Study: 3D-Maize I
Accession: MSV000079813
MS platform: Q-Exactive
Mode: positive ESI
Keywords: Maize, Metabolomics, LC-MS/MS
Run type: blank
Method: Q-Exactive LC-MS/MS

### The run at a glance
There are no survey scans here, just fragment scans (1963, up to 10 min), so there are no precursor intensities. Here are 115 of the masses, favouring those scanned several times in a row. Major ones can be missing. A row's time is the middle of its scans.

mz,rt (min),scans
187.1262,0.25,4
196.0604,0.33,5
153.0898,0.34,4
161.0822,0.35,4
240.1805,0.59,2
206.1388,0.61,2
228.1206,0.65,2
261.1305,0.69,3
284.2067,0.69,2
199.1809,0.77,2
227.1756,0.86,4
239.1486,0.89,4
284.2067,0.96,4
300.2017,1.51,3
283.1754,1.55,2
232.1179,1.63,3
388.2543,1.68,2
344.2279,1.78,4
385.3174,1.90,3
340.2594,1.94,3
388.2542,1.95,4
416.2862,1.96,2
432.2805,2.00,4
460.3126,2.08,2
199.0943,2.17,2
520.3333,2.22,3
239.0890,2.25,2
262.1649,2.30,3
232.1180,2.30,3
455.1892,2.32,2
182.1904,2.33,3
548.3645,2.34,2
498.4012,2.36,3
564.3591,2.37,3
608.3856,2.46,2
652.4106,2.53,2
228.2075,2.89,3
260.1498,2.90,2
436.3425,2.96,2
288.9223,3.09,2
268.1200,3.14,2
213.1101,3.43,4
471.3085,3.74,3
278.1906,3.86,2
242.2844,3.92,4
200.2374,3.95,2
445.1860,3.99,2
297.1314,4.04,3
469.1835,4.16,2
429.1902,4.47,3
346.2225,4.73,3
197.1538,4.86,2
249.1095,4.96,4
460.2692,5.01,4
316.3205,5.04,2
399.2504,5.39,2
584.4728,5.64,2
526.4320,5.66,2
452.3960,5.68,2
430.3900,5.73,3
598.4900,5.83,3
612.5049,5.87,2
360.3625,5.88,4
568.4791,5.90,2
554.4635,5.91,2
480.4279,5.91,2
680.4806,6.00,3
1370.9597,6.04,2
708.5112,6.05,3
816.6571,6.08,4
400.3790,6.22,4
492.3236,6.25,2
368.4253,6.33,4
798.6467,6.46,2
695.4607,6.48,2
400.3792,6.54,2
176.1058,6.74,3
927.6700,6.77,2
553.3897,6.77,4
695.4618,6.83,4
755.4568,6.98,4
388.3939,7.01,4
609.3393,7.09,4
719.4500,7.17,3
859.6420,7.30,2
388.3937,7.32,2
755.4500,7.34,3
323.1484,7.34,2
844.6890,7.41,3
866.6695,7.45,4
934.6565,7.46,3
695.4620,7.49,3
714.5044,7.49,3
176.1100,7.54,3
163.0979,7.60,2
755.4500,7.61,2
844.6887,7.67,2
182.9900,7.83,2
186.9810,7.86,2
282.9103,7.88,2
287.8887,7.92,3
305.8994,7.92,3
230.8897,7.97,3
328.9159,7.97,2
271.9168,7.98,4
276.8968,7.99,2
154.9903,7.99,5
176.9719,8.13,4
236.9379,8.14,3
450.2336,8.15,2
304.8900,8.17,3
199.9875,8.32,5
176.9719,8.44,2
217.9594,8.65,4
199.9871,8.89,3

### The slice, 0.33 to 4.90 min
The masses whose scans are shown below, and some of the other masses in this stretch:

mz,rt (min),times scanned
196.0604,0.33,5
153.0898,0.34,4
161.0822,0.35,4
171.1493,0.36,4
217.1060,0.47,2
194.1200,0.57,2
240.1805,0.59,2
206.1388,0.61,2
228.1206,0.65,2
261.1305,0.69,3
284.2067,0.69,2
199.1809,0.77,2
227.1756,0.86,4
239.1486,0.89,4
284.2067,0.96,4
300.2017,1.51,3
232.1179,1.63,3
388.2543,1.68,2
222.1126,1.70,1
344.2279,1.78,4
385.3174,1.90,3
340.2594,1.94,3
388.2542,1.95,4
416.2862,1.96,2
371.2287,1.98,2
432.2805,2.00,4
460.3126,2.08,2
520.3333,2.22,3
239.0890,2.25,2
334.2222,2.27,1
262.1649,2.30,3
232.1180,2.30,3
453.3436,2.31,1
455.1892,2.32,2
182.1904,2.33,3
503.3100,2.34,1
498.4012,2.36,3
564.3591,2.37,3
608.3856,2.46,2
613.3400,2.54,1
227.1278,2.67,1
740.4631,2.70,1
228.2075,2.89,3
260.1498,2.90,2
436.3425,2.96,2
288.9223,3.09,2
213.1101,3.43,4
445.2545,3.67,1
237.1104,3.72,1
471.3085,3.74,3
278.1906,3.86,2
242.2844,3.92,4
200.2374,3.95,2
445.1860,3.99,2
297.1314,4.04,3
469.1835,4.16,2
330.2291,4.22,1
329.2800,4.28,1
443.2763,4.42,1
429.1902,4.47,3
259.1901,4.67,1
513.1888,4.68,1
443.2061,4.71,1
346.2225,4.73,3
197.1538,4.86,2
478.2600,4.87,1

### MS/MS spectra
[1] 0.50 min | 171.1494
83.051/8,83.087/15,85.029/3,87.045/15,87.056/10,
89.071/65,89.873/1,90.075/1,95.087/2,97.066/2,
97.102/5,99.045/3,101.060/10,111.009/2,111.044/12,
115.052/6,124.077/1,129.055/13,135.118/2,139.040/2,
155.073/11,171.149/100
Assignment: Ion formula probably C9H19N2O+.

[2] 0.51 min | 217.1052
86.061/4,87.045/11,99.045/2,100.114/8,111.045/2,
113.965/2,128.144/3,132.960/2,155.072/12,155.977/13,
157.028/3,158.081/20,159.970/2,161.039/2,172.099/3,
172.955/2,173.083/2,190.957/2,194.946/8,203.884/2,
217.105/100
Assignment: Low-mass fragments fit 158.081 C7H12NO3+. No formula scored well. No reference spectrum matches.

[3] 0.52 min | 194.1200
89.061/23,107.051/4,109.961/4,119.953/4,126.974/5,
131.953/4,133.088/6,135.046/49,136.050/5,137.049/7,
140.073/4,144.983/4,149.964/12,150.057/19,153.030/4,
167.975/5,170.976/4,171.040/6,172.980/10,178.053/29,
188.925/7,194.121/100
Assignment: Precursor loses C3H9N to 135.046. No formula scored well. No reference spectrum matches.

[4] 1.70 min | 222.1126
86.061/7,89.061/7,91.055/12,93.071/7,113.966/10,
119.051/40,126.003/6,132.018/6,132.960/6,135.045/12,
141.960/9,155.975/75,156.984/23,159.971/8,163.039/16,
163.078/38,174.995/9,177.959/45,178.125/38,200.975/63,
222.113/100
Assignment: Ion formula probably C12H16NO3+. This spectrum alone may not be enough to confirm it. Some main peaks are unassigned, so the spectrum may be mixed.

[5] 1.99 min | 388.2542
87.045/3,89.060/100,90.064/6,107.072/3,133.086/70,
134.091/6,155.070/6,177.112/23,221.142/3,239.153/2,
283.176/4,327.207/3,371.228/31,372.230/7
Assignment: C16H34O9, seen as [M+NH4]+; assigned to Octaethylene glycol, OCCOCCOCCOCCOCCOCCOCCOCCO.
Peak assignments:
  371.228: C16H35O9+
  283.176: C12H27O7+ (*OCCOCCOCCOCCOCCOCCO)
  177.112: C8H17O4+ (*CCOCCOCCOCCO)
  155.070: C8H11O3+
  133.086: C6H13O3+ (*CCOCCOCCO)
  89.060: C4H9O2+ (*CCOCCO)
Candidates for C16H34O9 [M+NH4]+, with the chance of each:
  Octaethylene glycol, OCCOCCOCCOCCOCCOCCOCCOCCO 0.90
  other 0.10

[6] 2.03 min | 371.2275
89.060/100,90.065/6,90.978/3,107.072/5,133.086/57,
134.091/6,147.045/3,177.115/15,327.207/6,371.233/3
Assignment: Elutes with scan 5, and together they fit one molecule, C16H34O9, as [M+NH4]+ there and [M+H]+ here. Tentatively Octaethylene glycol, OCCOCCOCCOCCOCCOCCOCCOCCO or a related isomer (C16H34O9, [M+H]+). This ion alone may not settle the call.
Peak assignments:
  371.233: precursor
  133.086: C6H13O3+
  89.060: C4H9O2+

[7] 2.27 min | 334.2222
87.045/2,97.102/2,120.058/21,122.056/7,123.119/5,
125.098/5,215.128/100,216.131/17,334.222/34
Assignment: Tentative formulas, best first: C16H32NO6+ 0.51. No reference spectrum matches.

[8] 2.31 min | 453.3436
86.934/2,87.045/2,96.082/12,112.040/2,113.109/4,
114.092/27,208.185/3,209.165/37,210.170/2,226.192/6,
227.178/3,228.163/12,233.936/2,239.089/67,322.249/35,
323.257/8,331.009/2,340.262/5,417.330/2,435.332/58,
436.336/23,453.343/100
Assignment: The ion is C24H45N4O4+.

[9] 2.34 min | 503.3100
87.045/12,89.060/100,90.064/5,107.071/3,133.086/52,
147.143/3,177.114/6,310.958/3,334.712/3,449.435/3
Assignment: Low-mass fragments fit 133.086 C6H13O3+, 89.060 C4H9O2+. Commonly read as 133.086 (polyethylene glycol unit), 89.060 (polyethylene glycol unit), though other structures fit. No formula scored well. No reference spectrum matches.

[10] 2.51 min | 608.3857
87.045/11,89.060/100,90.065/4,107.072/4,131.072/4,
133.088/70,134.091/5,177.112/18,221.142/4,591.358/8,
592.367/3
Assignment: Putatively HO-PEG13-OH (C26H54O14, [M+NH4]+): OCCOCCOCCOCCOCCOCCOCCOCCOCCOCCOCCOCCOCCO Isomers are not excluded.
Peak assignments:
  177.112: C8H17O4+ (*CCOCCOCCOCCO)
  89.060: C4H9O2+ (*CCOCCO)
  87.045: C4H7O2+

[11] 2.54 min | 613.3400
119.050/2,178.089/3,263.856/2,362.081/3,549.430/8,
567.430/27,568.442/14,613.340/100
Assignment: Elutes with scan 10, and the two masses fit one molecule, C26H54O14, as [M+NH4]+ there and [M+Na]+ here. The ion is then C26H54NaO14+.

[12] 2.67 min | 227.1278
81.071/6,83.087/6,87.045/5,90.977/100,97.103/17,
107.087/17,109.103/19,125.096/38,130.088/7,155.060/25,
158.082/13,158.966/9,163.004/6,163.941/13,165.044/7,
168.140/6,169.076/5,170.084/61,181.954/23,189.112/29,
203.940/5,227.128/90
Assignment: Ion formula probably C12H19O4+. This spectrum alone may not be enough to confirm it. Some main peaks are unassigned, so the spectrum may be mixed.

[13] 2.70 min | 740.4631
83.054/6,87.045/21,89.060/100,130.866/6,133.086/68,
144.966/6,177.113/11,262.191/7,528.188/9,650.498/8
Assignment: [M+NH4]+ of C32H66O17, probably HO-PEG16-OH, OCCOCCOCCOCCOCCOCCOCCOCCOCCOCCOCCOCCOCCOCCOCCOCCO. Likely class: Organooxygen compounds.
Peak assignments:
  177.113: C8H17O4+ (*CCOCCOCCOCCO)
  133.086: C6H13O3+ (*CCOCCOCCO)
  89.060: C4H9O2+ (*CCOCCO)
  87.045: C4H7O2+
Candidates for C32H66O17 [M+NH4]+, with the chance of each:
  HO-PEG16-OH, OCCOCCOCCOCCOCCOCCOCCOCCOCCOCCOCCOCCOCCOCCOCCOCCO 0.82
  other 0.18

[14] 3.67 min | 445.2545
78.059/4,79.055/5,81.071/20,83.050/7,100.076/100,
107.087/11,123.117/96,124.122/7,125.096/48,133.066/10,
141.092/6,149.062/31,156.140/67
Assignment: Low-mass fragments fit 125.096 C8H13O+, 123.117 C9H15+, 100.076 C5H10NO+. No formula scored well. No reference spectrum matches.

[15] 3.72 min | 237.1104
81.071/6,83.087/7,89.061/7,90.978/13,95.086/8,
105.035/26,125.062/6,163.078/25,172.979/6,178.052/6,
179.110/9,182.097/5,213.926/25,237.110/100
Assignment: The ion is C11H18NaO4+. This ion alone may not settle the call.

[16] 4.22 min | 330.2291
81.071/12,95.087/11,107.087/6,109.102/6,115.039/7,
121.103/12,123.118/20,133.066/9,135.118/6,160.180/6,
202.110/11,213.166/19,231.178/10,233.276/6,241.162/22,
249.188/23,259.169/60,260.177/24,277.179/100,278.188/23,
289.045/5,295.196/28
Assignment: Ion formula probably C17H32NO5+. A better scan would help confirm this.

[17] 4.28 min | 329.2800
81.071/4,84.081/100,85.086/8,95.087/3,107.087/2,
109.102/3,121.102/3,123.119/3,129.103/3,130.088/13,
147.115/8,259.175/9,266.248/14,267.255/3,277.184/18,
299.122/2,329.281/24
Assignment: Low-mass fragments fit 84.081 C5H10N+. Commonly read as 84.081 (lysine or pipecolate immonium), though other structures fit. Tentative formulas, best first: C18H37N2O3+ 0.34. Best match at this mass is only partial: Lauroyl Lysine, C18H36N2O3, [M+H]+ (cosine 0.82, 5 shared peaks).

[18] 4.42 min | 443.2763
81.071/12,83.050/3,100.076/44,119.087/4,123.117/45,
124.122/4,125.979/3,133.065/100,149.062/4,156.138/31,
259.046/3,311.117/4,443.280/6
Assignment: Low-mass fragments fit 156.138 C9H18NO+, 123.117 C9H15+, 100.076 C5H10NO+. No formula scored well. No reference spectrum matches.

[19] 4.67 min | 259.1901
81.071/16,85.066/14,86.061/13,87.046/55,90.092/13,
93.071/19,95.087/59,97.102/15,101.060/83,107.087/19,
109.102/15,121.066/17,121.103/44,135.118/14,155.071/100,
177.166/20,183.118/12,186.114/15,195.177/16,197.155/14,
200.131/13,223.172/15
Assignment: The ion is C14H27O4+.

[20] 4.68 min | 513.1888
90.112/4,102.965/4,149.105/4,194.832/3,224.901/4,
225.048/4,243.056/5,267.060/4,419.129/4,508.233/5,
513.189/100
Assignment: Ion formula probably C26H34KO8+. This ion alone may not settle the call.

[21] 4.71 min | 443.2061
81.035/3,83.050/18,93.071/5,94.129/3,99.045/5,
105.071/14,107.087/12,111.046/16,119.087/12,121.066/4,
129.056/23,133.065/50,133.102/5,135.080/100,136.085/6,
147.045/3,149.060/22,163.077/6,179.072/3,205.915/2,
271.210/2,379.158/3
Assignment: Low-mass fragments fit 135.080 C9H11O+, 83.050 C5H7O+. No formula scored well. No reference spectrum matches.

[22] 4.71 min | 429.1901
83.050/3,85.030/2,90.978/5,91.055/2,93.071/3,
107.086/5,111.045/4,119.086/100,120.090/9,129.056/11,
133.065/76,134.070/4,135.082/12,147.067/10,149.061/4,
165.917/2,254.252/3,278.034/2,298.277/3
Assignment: Ion formula probably C24H29O7+.
Peak assignments:
  133.065: C9H9O+
  119.086: C9H11+
  111.045: C6H7O2+
  107.086: C8H11+

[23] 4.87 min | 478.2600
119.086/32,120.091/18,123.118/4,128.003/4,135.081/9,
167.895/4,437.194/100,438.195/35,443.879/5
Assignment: Low-mass fragments fit 135.081 C9H11O+, 119.086 C9H11+. No formula scored well. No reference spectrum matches.

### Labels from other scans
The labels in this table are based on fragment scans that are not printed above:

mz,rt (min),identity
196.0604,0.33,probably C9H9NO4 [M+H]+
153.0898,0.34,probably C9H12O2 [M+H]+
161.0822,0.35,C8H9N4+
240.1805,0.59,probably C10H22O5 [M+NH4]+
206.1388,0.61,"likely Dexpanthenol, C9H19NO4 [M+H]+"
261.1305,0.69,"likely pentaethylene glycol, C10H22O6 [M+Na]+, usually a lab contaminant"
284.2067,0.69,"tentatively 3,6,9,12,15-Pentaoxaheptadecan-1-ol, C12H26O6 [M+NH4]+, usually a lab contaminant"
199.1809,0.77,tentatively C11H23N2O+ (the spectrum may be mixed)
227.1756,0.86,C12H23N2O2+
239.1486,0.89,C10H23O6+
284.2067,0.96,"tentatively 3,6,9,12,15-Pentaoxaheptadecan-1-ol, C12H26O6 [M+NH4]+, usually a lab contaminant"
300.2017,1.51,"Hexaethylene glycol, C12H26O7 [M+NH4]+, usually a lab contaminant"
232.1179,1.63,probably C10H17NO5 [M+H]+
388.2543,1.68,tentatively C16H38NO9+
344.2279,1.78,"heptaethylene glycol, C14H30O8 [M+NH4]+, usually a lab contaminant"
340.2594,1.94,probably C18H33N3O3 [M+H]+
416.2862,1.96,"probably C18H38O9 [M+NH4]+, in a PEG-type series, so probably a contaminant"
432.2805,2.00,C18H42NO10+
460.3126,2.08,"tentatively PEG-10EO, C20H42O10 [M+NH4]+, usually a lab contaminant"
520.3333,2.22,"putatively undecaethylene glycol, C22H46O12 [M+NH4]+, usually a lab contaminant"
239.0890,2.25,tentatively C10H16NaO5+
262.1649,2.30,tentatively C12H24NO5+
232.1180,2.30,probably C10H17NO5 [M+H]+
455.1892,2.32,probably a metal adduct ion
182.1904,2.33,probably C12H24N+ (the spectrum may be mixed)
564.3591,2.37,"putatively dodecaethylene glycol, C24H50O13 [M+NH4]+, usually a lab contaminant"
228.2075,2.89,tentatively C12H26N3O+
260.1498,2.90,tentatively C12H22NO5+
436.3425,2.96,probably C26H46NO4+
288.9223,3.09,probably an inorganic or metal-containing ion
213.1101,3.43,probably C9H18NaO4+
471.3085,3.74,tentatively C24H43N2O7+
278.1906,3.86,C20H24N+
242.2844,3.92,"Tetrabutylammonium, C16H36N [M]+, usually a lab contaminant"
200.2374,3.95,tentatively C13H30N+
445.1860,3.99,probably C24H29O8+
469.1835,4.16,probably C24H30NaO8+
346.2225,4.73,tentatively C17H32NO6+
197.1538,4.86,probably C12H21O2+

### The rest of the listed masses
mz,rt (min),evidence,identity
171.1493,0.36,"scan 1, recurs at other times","tentatively C9H19N2O+ (perhaps background, or a peak's tail)"
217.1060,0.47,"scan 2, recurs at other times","unknown (perhaps background, or a peak's tail)"
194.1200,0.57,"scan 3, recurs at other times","unknown (perhaps background, or a peak's tail)"
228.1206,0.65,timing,probably [M+Na]+ of the molecule that gives 206.1388 (likely Dexpanthenol)
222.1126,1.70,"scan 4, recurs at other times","tentatively C12H16NO3+ (the spectrum may be mixed) (perhaps background, or a peak's tail)"
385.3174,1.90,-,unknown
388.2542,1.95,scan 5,"Octaethylene glycol, C16H34O9 [M+NH4]+, usually a lab contaminant"
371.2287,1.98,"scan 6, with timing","probably [M+H]+ of the molecule that gives 388.2542 (Octaethylene glycol), usually a lab contaminant"
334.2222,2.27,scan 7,unknown
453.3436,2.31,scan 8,probably C24H45N4O4+
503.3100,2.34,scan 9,unknown
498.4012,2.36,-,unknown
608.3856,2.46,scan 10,"putatively HO-PEG13-OH, C26H54O14 [M+NH4]+, usually a lab contaminant"
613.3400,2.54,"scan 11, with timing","probably [M+Na]+ of the molecule that gives 608.3856 (putatively HO-PEG13-OH), usually a lab contaminant"
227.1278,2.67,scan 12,tentatively C12H19O4+ (the spectrum may be mixed)
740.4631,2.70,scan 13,"likely HO-PEG16-OH, C32H66O17 [M+NH4]+, usually a lab contaminant"
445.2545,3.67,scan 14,unknown
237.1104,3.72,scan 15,probably C11H18NaO4+
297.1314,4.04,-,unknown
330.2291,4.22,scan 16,tentatively C17H32NO5+
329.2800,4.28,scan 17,unknown
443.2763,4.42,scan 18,unknown
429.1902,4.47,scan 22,tentatively C24H29O7+
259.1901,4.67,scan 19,probably C14H27O4+
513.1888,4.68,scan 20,tentatively C26H34KO8+
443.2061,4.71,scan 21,unknown
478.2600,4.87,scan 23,unknown

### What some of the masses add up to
- At 0.61 min, 2 masses probably come from one molecule, likely Dexpanthenol (C9H19NO4): 206.1388 [M+H]+ and 228.1206 [M+Na]+.
- At 1.95 min, 2 masses probably come from one molecule, Octaethylene glycol (C16H34O9), usually a lab contaminant: 388.2542 [M+NH4]+ and 371.2287 [M+H]+.
- At 2.46 min, 2 masses probably come from one molecule, putatively HO-PEG13-OH (C26H54O14), usually a lab contaminant: 608.3856 [M+NH4]+ and 613.3400 [M+Na]+.